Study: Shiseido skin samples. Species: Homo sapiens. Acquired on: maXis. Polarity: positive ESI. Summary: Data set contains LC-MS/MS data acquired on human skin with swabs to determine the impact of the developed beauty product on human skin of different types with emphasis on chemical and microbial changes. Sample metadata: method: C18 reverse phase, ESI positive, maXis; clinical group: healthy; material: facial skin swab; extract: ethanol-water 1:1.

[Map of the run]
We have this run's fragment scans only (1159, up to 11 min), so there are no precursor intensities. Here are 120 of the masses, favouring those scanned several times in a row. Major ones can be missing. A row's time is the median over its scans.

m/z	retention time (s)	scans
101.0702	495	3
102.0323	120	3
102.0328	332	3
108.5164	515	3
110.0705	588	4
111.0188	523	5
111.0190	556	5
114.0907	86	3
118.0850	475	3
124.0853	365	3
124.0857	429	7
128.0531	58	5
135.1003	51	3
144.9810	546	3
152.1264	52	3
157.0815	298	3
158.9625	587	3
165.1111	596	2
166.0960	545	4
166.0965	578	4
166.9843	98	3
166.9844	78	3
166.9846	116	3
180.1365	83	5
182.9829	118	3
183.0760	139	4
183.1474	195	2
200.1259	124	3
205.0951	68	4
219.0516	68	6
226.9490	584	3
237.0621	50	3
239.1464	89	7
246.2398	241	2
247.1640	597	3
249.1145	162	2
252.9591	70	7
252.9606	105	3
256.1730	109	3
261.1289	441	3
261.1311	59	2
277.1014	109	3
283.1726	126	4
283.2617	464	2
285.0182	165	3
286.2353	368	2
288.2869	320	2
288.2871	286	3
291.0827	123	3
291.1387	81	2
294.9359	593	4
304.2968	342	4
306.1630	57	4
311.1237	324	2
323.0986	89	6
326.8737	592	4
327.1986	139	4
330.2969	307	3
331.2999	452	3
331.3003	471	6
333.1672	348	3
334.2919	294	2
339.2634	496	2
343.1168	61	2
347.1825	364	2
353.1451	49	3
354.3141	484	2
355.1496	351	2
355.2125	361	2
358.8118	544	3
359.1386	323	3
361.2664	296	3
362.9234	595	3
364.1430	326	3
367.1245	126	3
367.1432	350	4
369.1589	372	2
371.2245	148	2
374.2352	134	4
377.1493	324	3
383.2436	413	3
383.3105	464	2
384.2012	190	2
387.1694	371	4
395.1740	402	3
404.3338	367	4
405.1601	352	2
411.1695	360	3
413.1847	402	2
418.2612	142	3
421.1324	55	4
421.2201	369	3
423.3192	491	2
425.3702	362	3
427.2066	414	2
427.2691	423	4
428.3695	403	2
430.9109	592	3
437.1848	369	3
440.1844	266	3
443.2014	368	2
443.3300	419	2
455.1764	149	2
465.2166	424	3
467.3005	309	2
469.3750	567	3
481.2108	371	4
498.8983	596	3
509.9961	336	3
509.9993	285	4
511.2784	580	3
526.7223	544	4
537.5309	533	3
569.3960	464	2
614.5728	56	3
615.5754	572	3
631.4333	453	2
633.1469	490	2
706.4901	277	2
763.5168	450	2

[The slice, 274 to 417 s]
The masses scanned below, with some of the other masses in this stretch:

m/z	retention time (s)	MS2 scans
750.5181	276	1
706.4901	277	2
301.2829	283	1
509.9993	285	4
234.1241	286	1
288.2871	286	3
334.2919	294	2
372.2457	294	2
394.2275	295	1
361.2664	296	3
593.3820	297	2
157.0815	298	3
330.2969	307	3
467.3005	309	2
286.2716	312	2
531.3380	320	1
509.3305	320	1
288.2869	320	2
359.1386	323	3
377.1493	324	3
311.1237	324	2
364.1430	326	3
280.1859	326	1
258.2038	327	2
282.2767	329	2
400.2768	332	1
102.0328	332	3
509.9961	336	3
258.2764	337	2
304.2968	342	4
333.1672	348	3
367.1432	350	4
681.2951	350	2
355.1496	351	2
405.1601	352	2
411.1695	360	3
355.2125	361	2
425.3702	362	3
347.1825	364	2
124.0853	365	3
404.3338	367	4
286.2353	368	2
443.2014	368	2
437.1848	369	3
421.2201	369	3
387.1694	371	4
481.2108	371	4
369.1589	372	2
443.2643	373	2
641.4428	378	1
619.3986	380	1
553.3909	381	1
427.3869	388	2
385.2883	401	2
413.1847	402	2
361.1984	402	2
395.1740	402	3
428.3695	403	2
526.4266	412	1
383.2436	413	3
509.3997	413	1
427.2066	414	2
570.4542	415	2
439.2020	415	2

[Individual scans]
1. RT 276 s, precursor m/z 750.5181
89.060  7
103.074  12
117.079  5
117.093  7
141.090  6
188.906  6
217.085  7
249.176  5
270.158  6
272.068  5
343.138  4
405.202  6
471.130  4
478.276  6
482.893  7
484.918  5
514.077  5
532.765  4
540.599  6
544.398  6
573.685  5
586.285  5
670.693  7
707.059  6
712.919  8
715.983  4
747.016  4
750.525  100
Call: Fragments with one fitting formula: 117.093 C6H13O2+, 89.060 C4H9O2+. Commonly read as 89.060 (polyethylene glycol unit), though other structures fit.

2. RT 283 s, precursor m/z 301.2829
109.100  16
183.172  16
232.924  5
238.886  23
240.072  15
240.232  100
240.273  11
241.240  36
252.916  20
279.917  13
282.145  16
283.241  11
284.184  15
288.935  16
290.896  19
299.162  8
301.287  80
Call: Ion formula C17H37N2O2+; adduct and structure open. A better scan would help confirm this.

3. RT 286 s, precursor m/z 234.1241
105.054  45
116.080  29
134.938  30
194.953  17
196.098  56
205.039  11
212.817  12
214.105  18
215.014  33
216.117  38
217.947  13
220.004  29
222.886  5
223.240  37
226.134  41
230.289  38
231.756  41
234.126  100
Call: Fragments with one fitting formula: 116.080 C4H10N3O+.

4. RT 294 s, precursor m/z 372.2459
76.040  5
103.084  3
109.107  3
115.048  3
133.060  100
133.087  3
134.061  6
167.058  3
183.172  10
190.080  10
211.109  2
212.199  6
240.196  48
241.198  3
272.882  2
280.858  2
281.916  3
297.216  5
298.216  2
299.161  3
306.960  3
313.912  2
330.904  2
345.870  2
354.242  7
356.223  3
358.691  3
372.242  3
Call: Likely CCCCCCCCCCCC(=O)NCC(=O)NCC(=O)NCC(=O)O or a close isomer (C18H33N3O5, [M+H]+).
Peaks: 76.040 C2H6NO2+; 133.060 C4H9N2O3+; 212.199 C13H26NO+; 240.196 C14H26NO2+; 297.216 C16H29N2O3+; 354.242 C18H32N3O4+

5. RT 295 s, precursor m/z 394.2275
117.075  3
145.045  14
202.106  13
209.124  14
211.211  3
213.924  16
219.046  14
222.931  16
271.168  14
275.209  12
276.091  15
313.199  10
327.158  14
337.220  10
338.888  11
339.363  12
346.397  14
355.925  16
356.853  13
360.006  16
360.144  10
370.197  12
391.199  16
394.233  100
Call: Elutes with scan 4, and together they fit one molecule, C18H33N3O5, as [M+H]+ there and [M+Na]+ here. The ion is then C18H33N3NaO5+.

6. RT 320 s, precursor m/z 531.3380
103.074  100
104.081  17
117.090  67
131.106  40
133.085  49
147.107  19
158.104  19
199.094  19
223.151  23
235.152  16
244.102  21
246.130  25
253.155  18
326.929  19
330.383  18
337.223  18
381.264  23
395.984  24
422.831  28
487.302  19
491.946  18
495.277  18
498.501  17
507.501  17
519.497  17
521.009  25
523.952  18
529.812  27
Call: Unassigned.

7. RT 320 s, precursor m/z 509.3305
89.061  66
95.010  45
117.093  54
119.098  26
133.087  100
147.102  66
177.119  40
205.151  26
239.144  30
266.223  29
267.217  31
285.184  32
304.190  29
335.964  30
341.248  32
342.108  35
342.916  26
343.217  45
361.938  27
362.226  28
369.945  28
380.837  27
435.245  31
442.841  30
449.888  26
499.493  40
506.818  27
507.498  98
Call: Fragments with one fitting formula: 117.093 C6H13O2+, 89.061 C4H9O2+. Commonly read as 89.061 (polyethylene glycol unit), though other structures fit.

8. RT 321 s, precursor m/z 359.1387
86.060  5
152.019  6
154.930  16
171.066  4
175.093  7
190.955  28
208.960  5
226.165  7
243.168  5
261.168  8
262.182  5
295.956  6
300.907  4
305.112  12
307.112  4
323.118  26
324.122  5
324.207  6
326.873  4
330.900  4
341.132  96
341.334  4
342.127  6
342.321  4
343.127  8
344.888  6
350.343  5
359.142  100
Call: Precursor loses 2 H2O to 323.118. Fragments with one fitting formula: 86.060 C4H8NO+.

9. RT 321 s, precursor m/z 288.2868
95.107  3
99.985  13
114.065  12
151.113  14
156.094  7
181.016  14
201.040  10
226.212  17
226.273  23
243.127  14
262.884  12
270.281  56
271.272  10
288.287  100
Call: Tentative composition C17H38NO2+. A better scan would help confirm this.

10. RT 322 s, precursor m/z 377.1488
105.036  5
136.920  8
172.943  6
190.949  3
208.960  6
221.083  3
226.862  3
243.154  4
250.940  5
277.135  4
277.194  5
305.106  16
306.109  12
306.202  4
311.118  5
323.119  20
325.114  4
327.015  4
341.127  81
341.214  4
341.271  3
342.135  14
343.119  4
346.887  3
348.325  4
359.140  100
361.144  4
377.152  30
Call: Tentative composition C22H21N2O4+. A better scan would help confirm this.
Ranked candidates for C22H20N2O4 [M+H]+: 2,5-bis(4-methylanilino)terephthalic acid, Cc1ccc(Nc2cc(C(=O)O)c(Nc3ccc(C)cc3)cc2C(=O)O)cc1 0.24; 2,5-bis(2-methylanilino)terephthalic acid, Cc1ccccc1Nc1cc(C(=O)O)c(Nc2ccccc2C)cc1C(=O)O 0.06; something else 0.70
Peaks: 277.135 C18H17N2O+; 305.106 C22H13N2+; 306.109 C19H16NO3+; 311.118 C21H15N2O+; 323.119 C22H15N2O+; 341.127 C22H17N2O2+; 359.140 C22H19N2O3+; 377.152 precursor

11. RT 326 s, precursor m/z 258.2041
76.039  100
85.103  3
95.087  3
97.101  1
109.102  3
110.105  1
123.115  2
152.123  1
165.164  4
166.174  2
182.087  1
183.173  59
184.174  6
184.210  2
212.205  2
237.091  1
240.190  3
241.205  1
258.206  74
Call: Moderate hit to N-Lauroylglycine, CCCCCCCCCCCC(=O)NCC(=O)O; C14H27NO3 as [M+H]+. The formula is firmer than the structure. Branching and double-bond position are not determined by this spectrum. (Carboxylic acids and derivatives).
Peaks: 76.039 C2H6NO2+; 85.103 C6H13+; 95.087 C7H11+; 109.102 C8H13+; 123.115 C9H15+; 183.173 C12H23O+; 258.206 precursor

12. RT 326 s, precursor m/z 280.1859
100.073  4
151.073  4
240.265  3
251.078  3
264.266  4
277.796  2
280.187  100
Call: Appears at about the same time as scan 11, and the two masses fit one molecule, C14H27NO3, as [M+H]+ there and [M+Na]+ here. So this ion is probably C14H27NNaO3+.

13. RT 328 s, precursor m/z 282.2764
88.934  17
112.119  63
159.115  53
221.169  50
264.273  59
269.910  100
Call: Tentative composition C18H36NO+. A better scan would help confirm this.

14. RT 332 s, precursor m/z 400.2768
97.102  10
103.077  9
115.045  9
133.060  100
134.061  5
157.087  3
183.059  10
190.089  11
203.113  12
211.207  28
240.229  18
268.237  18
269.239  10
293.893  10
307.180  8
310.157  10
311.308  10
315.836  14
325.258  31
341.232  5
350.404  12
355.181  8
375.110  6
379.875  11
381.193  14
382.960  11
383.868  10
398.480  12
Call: Tentative composition C20H38N3O5+. A better scan would help confirm this.
Ranked candidates for C20H37N3O5 [M+H]+: CCCCCCCCCCCCCC(=O)NCC(=O)NC(CC(N)=O)C(=O)O 0.24; CCCCCCCCCCCCCC(=O)NCC(=O)NCC(=O)NCC(=O)O 0.08; something else 0.68
Peaks: 97.102 C7H13+; 103.077 C5H11O2+; 133.060 C4H9N2O3+; 211.207 C14H27O+; 268.237 C15H30N3O+; 341.232 C19H33O5+

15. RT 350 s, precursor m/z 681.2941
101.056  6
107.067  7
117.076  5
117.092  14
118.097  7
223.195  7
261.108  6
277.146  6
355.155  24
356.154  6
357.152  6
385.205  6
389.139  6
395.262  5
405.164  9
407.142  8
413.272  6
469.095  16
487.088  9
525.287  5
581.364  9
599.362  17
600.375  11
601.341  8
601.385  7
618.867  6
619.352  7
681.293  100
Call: Precursor loses SO3 to 601.341. Fragments with one fitting formula: 118.097 C4H12N3O+. Tentative formulas, best first: C31H48Cl2N8O3P+ 0.12.

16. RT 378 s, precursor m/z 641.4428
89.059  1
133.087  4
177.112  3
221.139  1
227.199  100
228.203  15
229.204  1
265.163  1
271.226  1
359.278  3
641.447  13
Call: Likely CCCCCCCCCCCC(=O)OCCOCCOCCOCCOCCOCCOCCOCCOCCOCCO or a close isomer (C32H64O12, [M+H]+). Class: Fatty Acyls.
Peaks: 227.199 C14H27O2+; 641.447 precursor

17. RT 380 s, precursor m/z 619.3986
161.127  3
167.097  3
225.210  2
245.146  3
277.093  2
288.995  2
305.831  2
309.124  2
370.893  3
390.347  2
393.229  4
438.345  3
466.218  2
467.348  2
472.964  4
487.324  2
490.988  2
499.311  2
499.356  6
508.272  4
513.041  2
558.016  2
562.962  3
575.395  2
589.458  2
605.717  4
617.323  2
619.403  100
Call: Tentative composition C30H60NaO11+. This ion alone may not settle the call.

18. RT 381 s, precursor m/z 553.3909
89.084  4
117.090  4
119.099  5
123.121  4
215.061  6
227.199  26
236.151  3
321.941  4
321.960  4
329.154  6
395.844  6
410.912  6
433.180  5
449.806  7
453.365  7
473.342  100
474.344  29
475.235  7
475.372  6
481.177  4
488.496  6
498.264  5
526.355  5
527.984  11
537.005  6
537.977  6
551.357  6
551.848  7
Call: Tentative composition C28H57O10+. A better scan would help confirm this.
Ranked candidates for C28H56O10 [M+H]+: CCCCCCCCCCCC(=O)OCCOCCOCCOCCOCCOCCOCCOCCO 0.29; something else 0.71
Peaks: 117.090 C6H13O2+; 227.199 C14H27O2+; 473.342 C26H49O7+

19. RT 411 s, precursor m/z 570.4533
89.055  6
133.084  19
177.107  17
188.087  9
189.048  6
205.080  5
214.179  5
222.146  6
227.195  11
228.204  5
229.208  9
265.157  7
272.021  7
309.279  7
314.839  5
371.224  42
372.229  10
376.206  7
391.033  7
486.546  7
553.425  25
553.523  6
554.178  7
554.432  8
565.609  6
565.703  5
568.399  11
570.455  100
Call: Tentative composition C29H64NO9+. A better scan would help confirm this.

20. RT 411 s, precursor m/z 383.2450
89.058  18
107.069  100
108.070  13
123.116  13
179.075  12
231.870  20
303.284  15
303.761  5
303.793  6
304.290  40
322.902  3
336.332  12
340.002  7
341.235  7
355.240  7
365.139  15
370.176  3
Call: Likely 2-(2-tetradecoxyethoxy)ethyl hydrogen sulfate, CCCCCCCCCCCCCCOCCOCCOS(=O)(=O)O or a close isomer (C18H38O6S, [M+H]+). Class: Organic sulfuric acids and derivatives. A better scan would help confirm this.
Peaks: 89.058 C4H9O2+; 107.069 C4H11O3+; 123.116 C9H15+; 179.075 C7H15O3S+

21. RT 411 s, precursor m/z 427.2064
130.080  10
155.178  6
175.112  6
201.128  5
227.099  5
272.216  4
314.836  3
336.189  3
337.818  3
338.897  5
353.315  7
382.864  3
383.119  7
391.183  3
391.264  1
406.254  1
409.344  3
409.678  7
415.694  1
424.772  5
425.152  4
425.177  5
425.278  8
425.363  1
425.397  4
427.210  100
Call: Elutes with scan 20, and together they fit one molecule, C18H38O6S, as [M+H]+ there and [M+2Na-H]+ here. Without that clue: Precursor loses 2 H2O to 391.183. Fragments with one fitting formula: 155.178 C11H23+.

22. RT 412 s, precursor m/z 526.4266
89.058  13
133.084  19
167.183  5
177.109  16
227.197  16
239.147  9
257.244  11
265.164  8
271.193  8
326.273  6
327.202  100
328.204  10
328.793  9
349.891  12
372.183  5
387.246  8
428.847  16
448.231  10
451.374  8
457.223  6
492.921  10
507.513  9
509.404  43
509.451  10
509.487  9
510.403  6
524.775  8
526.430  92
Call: Tentative composition C34H56NO3+.

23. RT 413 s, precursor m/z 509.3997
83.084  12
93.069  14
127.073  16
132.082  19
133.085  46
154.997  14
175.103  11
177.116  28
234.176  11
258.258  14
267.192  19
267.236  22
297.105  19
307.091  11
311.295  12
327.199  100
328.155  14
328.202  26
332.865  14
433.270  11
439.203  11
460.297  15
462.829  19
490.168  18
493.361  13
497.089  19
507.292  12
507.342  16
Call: Tentative composition C27H57O8+. A better scan would help confirm this. Some main peaks are unassigned, so the spectrum may be mixed.

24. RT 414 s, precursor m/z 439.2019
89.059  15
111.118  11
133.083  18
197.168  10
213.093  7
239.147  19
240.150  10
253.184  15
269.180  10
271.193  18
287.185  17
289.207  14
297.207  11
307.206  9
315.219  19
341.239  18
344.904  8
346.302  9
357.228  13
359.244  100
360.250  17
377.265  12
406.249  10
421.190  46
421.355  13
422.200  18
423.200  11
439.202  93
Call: Precursor loses H2O to 421.190, SO3 to 359.244. Fragments with one fitting formula: 111.118 C8H15+, 89.059 C4H9O2+. Commonly read as 89.059 (polyethylene glycol unit), though other structures fit.

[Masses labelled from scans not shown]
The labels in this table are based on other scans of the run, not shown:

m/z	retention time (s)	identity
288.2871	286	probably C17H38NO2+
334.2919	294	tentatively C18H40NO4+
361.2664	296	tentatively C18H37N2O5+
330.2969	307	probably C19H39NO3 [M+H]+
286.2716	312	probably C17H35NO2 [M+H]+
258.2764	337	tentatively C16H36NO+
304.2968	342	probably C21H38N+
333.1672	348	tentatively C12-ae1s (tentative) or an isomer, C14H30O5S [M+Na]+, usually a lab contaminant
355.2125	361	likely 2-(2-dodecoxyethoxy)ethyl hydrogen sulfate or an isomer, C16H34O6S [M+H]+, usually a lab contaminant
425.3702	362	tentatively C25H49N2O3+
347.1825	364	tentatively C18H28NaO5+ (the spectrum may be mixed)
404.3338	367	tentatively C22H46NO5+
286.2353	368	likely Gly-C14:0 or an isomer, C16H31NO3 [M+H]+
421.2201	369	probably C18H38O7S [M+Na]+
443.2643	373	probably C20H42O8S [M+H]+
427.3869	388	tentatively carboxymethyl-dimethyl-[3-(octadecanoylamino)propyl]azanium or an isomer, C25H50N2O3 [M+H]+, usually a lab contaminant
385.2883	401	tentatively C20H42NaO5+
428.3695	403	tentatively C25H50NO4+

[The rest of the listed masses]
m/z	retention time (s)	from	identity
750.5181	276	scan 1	unlabelled
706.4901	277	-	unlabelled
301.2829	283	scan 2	probably C17H37N2O2+
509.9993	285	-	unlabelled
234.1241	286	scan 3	unlabelled
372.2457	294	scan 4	likely CCCCCCCCCCCC(=O)NCC(=O)NCC(=O)NCC(=O)O or an isomer, C18H33N3O5 [M+H]+
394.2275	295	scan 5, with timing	probably [M+Na]+ of the molecule that gives 372.2457 (likely CCCCCCCCCCCC(=O)NCC(=O)NCC(=O)NCC(=O)O or an isomer)
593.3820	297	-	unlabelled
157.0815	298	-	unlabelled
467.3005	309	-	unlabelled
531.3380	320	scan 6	unlabelled
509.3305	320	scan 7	unlabelled
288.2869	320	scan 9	tentatively C17H38NO2+
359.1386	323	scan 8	unlabelled
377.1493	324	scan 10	tentatively C22H21N2O4+
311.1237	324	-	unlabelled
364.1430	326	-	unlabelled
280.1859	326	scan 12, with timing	probably [M+Na]+ of the molecule that gives 258.2038 (tentatively N-Lauroylglycine or an isomer)
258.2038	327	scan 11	tentatively N-Lauroylglycine or an isomer, C14H27NO3 [M+H]+
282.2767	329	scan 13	tentatively C18H36NO+
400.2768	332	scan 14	tentatively C20H38N3O5+
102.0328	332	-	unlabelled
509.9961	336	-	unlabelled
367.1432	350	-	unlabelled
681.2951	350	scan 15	unlabelled
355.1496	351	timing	probably [M+2Na-H]+ of the molecule that gives 333.1672 (tentatively C12-ae1s (tentative) or an isomer), usually a lab contaminant
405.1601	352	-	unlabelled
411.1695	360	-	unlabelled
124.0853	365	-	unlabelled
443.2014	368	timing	probably [M+2Na-H]+ of the molecule that gives 421.2201 (C18H38O7S)
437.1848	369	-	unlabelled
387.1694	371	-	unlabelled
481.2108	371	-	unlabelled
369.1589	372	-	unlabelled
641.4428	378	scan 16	likely CCCCCCCCCCCC(=O)OCCOCCOCCOCCOCCOCCOCCOCCOCCOCCO or an isomer, C32H64O12 [M+H]+, usually a lab contaminant
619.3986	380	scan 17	tentatively C30H60NaO11+
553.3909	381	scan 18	tentatively C28H57O10+
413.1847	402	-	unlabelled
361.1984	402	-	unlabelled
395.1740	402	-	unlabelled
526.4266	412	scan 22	tentatively C34H56NO3+
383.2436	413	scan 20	likely 2-(2-tetradecoxyethoxy)ethyl hydrogen sulfate or an isomer, C18H38O6S [M+H]+, usually a lab contaminant
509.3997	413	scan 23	tentatively C27H57O8+ (the spectrum may be mixed)
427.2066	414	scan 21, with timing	probably [M+2Na-H]+ of the molecule that gives 383.2436 (C18H38O6S), usually a lab contaminant
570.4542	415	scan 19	tentatively C29H64NO9+
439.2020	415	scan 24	unlabelled

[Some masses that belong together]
- At 294 s, 2 masses probably come from one molecule, likely CCCCCCCCCCCC(=O)NCC(=O)NCC(=O)NCC(=O)O or an isomer (C18H33N3O5): 372.2457 [M+H]+ and 394.2275 [M+Na]+.
- At 327 s, 2 masses probably come from one molecule, tentatively N-Lauroylglycine or an isomer (C14H27NO3): 258.2038 [M+H]+ and 280.1859 [M+Na]+.
- At 348 s, 2 masses probably come from one molecule, tentatively C12-ae1s (tentative) or an isomer (C14H30O5S), usually a lab contaminant: 333.1672 [M+Na]+ and 355.1496 [M+2Na-H]+.
- At 369 s, 2 masses probably come from one molecule, C18H38O7S: 421.2201 [M+Na]+ and 443.2014 [M+2Na-H]+.
- At 413 s, 2 masses probably come from one molecule, likely 2-(2-tetradecoxyethoxy)ethyl hydrogen sulfate or an isomer (C18H38O6S), usually a lab contaminant: 383.2436 [M+H]+ and 427.2066 [M+2Na-H]+.